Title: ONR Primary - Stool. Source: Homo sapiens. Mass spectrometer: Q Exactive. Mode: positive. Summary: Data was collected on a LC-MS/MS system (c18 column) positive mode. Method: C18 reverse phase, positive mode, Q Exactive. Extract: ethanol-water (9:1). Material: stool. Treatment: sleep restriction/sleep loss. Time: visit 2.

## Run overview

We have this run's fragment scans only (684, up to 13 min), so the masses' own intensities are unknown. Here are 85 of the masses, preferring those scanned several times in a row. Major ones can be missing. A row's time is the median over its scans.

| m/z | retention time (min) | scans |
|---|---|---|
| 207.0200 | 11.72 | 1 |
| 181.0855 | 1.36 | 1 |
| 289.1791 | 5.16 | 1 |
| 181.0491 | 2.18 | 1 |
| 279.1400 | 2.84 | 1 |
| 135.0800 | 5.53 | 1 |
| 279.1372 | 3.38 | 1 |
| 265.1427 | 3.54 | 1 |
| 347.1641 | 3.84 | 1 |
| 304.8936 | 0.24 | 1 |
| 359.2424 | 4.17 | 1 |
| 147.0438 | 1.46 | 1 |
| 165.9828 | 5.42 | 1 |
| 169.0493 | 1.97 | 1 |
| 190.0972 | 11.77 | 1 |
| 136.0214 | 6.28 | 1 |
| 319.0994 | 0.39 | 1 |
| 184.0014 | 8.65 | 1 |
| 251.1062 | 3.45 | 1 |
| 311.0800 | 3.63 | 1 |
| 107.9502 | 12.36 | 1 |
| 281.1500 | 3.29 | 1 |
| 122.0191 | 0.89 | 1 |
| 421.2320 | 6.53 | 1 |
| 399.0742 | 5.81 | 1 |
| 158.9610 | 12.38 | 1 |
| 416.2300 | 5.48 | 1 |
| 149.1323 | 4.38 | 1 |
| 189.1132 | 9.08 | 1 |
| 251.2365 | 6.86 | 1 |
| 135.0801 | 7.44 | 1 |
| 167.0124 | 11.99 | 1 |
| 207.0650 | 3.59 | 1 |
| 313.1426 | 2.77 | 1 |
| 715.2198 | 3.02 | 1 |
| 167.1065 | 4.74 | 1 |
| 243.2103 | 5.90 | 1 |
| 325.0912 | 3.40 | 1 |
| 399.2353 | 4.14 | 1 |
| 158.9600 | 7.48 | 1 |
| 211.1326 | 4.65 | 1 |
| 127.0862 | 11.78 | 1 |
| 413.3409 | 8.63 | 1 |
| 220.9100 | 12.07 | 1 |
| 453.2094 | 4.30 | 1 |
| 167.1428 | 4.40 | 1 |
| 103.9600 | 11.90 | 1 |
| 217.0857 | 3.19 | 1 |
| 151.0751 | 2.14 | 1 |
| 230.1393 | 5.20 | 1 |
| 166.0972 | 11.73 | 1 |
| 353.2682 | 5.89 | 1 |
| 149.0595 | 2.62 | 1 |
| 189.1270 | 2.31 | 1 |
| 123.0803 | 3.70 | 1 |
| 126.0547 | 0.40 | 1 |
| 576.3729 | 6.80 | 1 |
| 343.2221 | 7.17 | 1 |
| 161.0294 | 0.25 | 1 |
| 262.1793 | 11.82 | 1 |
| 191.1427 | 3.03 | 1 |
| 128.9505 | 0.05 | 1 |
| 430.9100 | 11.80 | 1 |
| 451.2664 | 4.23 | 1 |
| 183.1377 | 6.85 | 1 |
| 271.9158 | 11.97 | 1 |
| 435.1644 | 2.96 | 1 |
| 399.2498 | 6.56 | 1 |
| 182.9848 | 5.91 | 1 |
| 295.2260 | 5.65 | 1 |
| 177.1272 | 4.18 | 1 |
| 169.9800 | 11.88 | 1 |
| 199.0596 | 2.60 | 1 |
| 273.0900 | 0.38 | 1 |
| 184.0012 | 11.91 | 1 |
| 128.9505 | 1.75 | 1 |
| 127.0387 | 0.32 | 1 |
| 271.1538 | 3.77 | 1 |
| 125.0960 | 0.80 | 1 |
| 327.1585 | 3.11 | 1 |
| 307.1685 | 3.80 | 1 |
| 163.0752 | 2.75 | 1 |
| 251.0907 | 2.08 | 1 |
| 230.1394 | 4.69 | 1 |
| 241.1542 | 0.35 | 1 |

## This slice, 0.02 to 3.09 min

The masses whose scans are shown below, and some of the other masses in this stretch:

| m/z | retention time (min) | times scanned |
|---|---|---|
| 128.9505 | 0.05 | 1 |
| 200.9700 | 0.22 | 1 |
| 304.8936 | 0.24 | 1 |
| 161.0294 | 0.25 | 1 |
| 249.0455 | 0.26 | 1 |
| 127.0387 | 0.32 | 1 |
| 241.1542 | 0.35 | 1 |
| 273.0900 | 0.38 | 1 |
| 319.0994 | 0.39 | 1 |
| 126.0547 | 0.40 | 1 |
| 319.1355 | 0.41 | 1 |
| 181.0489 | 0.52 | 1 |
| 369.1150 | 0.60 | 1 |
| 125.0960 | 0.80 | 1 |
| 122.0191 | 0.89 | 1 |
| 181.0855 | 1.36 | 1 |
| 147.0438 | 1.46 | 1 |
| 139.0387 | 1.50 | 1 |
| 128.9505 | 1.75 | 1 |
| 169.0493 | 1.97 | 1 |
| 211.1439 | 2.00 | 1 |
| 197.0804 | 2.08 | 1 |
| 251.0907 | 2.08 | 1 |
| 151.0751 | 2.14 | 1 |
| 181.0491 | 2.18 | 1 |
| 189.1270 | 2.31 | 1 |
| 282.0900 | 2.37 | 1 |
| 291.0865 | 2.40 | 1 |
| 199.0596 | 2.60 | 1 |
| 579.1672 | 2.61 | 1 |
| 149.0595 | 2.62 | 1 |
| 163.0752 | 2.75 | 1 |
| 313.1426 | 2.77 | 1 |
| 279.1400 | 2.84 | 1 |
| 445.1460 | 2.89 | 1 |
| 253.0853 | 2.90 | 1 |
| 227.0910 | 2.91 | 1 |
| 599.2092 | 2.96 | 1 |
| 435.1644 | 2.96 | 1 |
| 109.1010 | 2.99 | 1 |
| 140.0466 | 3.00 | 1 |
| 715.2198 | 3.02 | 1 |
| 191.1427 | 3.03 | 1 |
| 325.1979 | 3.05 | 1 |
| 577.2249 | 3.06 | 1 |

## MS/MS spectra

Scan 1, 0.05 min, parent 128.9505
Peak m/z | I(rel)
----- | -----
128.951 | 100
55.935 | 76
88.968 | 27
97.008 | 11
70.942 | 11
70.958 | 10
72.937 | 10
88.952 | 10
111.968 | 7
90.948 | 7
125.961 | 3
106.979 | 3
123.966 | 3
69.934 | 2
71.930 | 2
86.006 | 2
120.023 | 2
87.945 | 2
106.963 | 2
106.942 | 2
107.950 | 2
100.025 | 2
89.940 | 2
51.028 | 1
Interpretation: Likely inorganic or metal-containing ion. (p = 0.80)

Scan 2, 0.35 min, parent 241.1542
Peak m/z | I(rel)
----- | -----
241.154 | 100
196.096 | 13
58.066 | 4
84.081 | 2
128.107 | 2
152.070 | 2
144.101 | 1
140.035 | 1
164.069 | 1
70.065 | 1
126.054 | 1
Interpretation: Composition C12H21N2O3+; not identified further. (p = 0.95).
Assigned peaks: 58.066 = C3H8N+ | 70.065 = C4H8N+ | 84.081 = C5H10N+ | 126.054 = C6H8NO2+ | 128.107 = C7H14NO+ | 140.035 = C6H6NO3+ | 144.101 = C7H14NO2+ (loss of C5H7NO) | 152.070 = C8H10NO2+ (loss of C4H11NO) | 196.096 = C10H14NO3+ (loss of C2H7N) | 241.154 = C12H21N2O3+ (precursor)

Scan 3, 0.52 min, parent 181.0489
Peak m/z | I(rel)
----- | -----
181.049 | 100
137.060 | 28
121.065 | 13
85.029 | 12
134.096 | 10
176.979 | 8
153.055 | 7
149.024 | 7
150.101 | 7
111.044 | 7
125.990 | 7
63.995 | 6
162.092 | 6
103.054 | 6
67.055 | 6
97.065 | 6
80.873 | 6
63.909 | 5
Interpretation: Best ion formula, uncertain: C9H9O4+. (p = 0.75).
Assigned peaks: 63.995 = C4O+• | 67.055 = C5H7+ | 85.029 = C4H5O2+ (loss of C5H4O2) | 97.065 = C6H9O+ (loss of C3O3) | 103.054 = C8H7+ (loss of CH2O4) | 111.044 = C6H7O2+ (loss of C3H2O2) | 137.060 = C8H9O2+ (loss of CO2) | 149.024 = C8H5O3+ (loss of CH4O) | 153.055 = C8H9O3+ (loss of CO) | 181.049 = C9H9O4+ (precursor)

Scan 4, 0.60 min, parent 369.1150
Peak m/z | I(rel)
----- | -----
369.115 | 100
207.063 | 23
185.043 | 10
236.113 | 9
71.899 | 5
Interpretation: Likely formula C15H22O9 ([M+Na]+, ion C15H22NaO9+). (p = 0.76).
Assigned peaks: 185.043 = C6H10NaO5+ | 207.063 = C9H12NaO4+ | 369.115 = C15H22NaO9+ (precursor)

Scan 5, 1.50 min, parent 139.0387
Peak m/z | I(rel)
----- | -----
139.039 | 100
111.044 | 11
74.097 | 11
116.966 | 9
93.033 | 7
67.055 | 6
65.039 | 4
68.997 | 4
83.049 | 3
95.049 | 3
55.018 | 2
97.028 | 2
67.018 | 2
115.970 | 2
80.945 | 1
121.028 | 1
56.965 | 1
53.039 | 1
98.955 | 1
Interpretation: Composition C7H7O3+; not identified further. (p = 0.98).
Assigned peaks: 53.039 = C4H5+ (loss of C3H2O3) | 55.018 = C3H3O+ (loss of C4H4O2) | 65.039 = C5H5+ (loss of C2H2O3) | 67.018 = C4H3O+ (loss of C3H4O2) | 67.055 = C5H7+ (loss of C2O3) | 68.997 = C3HO2+ (loss of C4H6O) | 83.049 = C5H7O+ (loss of C2O2) | 93.033 = C6H5O+ (loss of CH2O2) | 95.049 = C6H7O+ (loss of CO2) | 97.028 = C5H5O2+ (loss of C2H2O) | 111.044 = C6H7O2+ (loss of CO) | 121.028 = C7H5O2+ (loss of H2O) | 139.039 = C7H7O3+ (precursor)
Candidates for C7H6O3 [M+H]+, with the chance of each: 3,6-dihydroxycyclohepta-2,4,6-trien-1-one, O=c1cc(O)ccc(O)c1 (0.18) | O=c1ccc(O)ccc1O (in silico) (0.05) | not listed (0.77)

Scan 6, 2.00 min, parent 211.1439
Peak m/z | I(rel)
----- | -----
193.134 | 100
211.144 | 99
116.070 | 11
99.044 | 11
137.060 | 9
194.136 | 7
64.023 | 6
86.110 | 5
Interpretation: Likely formula C11H18N2O2 ([M+H]+, ion C11H19N2O2+). (p = 0.93).
Assigned peaks: 99.044 = C5H7O2+ | 116.070 = C5H10NO2+ (loss of C6H9N) | 137.060 = C8H9O2+ (loss of C3H10N2) | 193.134 = C11H17N2O+ (loss of H2O) | 211.144 = C11H19N2O2+ (precursor)
Candidates for C11H18N2O2 [M+H]+, with the chance of each: 8-(1H-imidazol-5-yl)octanoic acid, O=C(O)CCCCCCCc1cnc[nH]1 (0.49) | not listed (0.51)

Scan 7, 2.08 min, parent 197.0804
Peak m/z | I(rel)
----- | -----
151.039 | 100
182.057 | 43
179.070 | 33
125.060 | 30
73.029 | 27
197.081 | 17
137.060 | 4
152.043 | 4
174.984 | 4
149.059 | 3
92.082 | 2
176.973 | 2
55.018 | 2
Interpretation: Composition C10H13O4+; not identified further. (p = 1.00).
Assigned peaks: 73.029 = C3H5O2+ | 125.060 = C7H9O2+ (loss of C3H4O2) | 137.060 = C8H9O2+ (loss of C2H4O2) | 151.039 = C8H7O3+ (loss of C2H6O) | 179.070 = C10H11O3+ (loss of H2O) | 182.057 = C9H10O4+• | 197.081 = C10H13O4+ (precursor)

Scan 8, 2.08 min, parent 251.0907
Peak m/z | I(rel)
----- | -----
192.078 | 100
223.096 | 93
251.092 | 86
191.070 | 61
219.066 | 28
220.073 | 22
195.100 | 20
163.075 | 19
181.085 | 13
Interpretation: Composition C13H15O5+; not identified further. (p = 1.00).
Assigned peaks: 163.075 = C10H11O2+ (loss of C3H4O3) | 181.085 = C10H13O3+ (loss of C3H2O2) | 191.070 = C11H11O3+ (loss of C2H4O2) | 192.078 = C11H12O3+• | 219.066 = C12H11O4+ (loss of CH4O) | 220.073 = C12H12O4+• | 223.096 = C12H15O4+ (loss of CO) | 251.092 = C13H15O5+ (precursor)

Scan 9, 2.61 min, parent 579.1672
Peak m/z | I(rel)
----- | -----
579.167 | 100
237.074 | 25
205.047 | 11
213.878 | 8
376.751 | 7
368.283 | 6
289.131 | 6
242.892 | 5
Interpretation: Composition C25H32NaO14+; not identified further. (p = 0.91).
Assigned peaks: 205.047 = C9H10NaO4+ | 237.074 = C10H14NaO5+ | 579.167 = C25H32NaO14+ (precursor)

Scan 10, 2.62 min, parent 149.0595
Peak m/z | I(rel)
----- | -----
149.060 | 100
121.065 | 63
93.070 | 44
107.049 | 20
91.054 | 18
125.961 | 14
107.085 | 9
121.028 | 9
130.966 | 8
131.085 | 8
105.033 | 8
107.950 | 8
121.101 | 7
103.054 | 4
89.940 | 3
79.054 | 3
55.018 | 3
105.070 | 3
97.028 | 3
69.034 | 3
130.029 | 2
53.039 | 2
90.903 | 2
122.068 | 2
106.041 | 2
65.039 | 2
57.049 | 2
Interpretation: Composition C9H9O2+; not identified further. May be an in-source fragment. (p = 1.00).
Assigned peaks: 55.018 = C3H3O+ (loss of C6H6O) | 69.034 = C4H5O+ (loss of C5H4O) | 79.054 = C6H7+ (loss of C3H2O2) | 91.054 = C7H7+ (loss of C2H2O2) | 93.070 = C7H9+ (loss of C2O2) | 97.028 = C5H5O2+ (loss of C4H4) | 103.054 = C8H7+ (loss of CH2O2) | 105.033 = C7H5O+ (loss of C2H4O) | 105.070 = C8H9+ (loss of CO2) | 107.049 = C7H7O+ (loss of C2H2O) | 121.028 = C7H5O2+ (loss of C2H4) | 121.065 = C8H9O+ (loss of CO) | 149.060 = C9H9O2+ (precursor)

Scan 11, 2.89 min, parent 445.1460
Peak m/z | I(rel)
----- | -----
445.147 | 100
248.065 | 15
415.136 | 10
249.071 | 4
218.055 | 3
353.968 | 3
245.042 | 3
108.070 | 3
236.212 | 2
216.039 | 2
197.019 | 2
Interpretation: Likely formula C21H26O9 ([M+Na]+, ion C21H26NaO9+). (p = 0.92).
Assigned peaks: 216.039 = C10H9NaO4+• | 218.055 = C10H11NaO4+• | 245.042 = C11H10NaO5+ | 248.065 = C11H13NaO5+• | 415.136 = C20H24NaO8+ (loss of CH2O) | 445.147 = C21H26NaO9+ (precursor)
Candidates for C21H26O9 [M+Na]+, with the chance of each: COc1cc(C(O)C(CO)Oc2c(OC)cc(C(=O)CCO)cc2OC)ccc1O (0.51) | not listed (0.49)

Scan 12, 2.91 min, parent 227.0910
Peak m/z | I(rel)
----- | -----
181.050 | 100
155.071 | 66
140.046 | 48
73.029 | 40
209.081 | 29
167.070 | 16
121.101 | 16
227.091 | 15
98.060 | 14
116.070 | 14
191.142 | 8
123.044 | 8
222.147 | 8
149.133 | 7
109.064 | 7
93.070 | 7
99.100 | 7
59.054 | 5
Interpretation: Tentatively COc1cc(C(=O)CCO)cc(OC)c1O (C11H14O5, [M+H]+). (p = 0.58). Class: Organooxygen compounds.
Assigned peaks: 73.029 = C3H5O2+ | 93.070 = C7H9+ | 109.064 = C7H9O+ | 121.101 = C9H13+ | 123.044 = C7H7O2+ | 140.046 = C7H8O3+• | 155.071 = C8H11O3+ (loss of C3H4O2) | 167.070 = C9H11O3+ (loss of C2H4O2) | 181.050 = C9H9O4+ (loss of C2H6O) | 209.081 = C11H13O4+ (loss of H2O) | 227.091 = C11H15O5+ (precursor)
Candidates for C11H14O5 [M+H]+, with the chance of each: COc1cc(C(=O)CCO)cc(OC)c1O (0.58) | not listed (0.42)

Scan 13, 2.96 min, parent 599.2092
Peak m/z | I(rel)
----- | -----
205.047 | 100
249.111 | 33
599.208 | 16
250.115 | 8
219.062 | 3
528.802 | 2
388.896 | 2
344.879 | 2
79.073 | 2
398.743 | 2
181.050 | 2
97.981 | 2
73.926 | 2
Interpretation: Likely formula C29H36O12 ([M+Na]+, ion C29H36NaO12+). (p = 0.98).
Assigned peaks: 205.047 = C9H10NaO4+ | 249.111 = C14H17O4+ | 599.208 = C29H36NaO12+ (precursor)

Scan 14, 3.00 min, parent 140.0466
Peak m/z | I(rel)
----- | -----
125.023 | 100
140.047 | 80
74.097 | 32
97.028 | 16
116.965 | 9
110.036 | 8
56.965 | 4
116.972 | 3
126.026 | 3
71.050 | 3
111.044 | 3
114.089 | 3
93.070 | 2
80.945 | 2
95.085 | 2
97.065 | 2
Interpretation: Small ions: 125.023 C6H5O3+, 97.028 C5H5O2+.

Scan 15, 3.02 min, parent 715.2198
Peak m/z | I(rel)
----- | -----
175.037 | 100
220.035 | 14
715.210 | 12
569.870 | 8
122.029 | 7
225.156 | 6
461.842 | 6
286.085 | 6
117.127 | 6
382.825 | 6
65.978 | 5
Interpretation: Best ion formula, uncertain: C33H40NaO16+. (p = 0.73).
Assigned peaks: 117.127 = C7H17O+ | 175.037 = C8H8NaO3+ | 220.035 = C9H9NaO5+•

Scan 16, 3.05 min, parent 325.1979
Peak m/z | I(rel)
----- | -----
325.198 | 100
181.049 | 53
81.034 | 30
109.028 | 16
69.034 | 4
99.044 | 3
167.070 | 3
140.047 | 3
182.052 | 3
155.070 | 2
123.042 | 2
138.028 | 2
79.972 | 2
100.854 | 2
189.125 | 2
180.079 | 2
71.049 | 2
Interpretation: Small ions: 109.028 C6H5O2+, 99.044 C5H7O2+, 81.034 C5H5O+, 69.034 C4H5O+.

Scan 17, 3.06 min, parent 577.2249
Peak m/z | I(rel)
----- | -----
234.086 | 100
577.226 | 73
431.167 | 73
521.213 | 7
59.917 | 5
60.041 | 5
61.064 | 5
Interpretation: Composition C27H38NaO12+; not identified further. (p = 0.91).
Assigned peaks: 234.086 = C11H15NaO4+• | 431.167 = C21H28NaO8+ | 577.226 = C27H38NaO12+ (precursor)
Candidates for C27H38O12 [M+Na]+, with the chance of each: COc1cc(C(O)C(CO)Oc2c(OC)cc(CCCO)cc2OC)ccc1OC1OC(C)C(O)C(O)C1O (0.27) | COc1cc(C(O)C(CO)Oc2c(CO)cc(CCCO)cc2OC)ccc1OC1OC(C)C(O)C(O)C1O (0.06) | not listed (0.67)

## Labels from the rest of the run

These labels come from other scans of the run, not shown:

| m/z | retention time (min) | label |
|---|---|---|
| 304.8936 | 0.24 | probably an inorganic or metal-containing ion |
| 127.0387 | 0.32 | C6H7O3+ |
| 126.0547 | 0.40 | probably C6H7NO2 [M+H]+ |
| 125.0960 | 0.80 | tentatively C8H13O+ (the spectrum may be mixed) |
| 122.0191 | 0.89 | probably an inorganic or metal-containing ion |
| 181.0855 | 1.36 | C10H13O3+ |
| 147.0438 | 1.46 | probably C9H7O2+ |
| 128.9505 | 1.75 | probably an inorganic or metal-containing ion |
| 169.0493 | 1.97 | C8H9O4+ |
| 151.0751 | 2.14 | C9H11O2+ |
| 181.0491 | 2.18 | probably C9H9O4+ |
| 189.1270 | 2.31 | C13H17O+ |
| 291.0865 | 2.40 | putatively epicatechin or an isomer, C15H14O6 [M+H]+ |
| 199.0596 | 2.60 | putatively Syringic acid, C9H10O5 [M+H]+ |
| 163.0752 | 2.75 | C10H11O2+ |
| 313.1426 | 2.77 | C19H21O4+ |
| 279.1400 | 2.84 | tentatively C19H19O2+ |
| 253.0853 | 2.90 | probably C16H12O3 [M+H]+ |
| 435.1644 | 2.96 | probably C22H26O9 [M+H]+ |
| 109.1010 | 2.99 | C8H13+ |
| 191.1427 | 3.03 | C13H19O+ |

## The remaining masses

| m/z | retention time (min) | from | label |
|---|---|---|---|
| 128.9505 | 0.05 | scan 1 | probably an inorganic or metal-containing ion |
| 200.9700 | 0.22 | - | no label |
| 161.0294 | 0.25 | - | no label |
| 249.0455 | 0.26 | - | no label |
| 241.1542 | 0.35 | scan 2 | C12H21N2O3+ |
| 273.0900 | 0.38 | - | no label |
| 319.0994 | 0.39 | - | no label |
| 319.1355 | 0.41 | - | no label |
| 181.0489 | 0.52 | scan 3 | tentatively C9H9O4+ |
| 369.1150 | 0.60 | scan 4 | probably C15H22O9 [M+Na]+ |
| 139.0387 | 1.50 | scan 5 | C7H7O3+ |
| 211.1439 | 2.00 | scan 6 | probably C11H18N2O2 [M+H]+ |
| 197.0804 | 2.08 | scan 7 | C10H13O4+ |
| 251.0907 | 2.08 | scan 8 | C13H15O5+ |
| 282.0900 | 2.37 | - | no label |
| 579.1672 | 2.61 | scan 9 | C25H32NaO14+ |
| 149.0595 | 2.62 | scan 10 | C9H9O2+ |
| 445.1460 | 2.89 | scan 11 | probably C21H26O9 [M+Na]+ |
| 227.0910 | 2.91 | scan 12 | tentatively COc1cc(C(=O)CCO)cc(OC)c1O, C11H14O5 [M+H]+ |
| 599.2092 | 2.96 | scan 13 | probably C29H36O12 [M+Na]+ |
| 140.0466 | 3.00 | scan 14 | no label |
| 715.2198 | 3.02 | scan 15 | tentatively C33H40NaO16+ |
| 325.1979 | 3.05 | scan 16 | no label |
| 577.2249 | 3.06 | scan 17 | C27H38NaO12+ |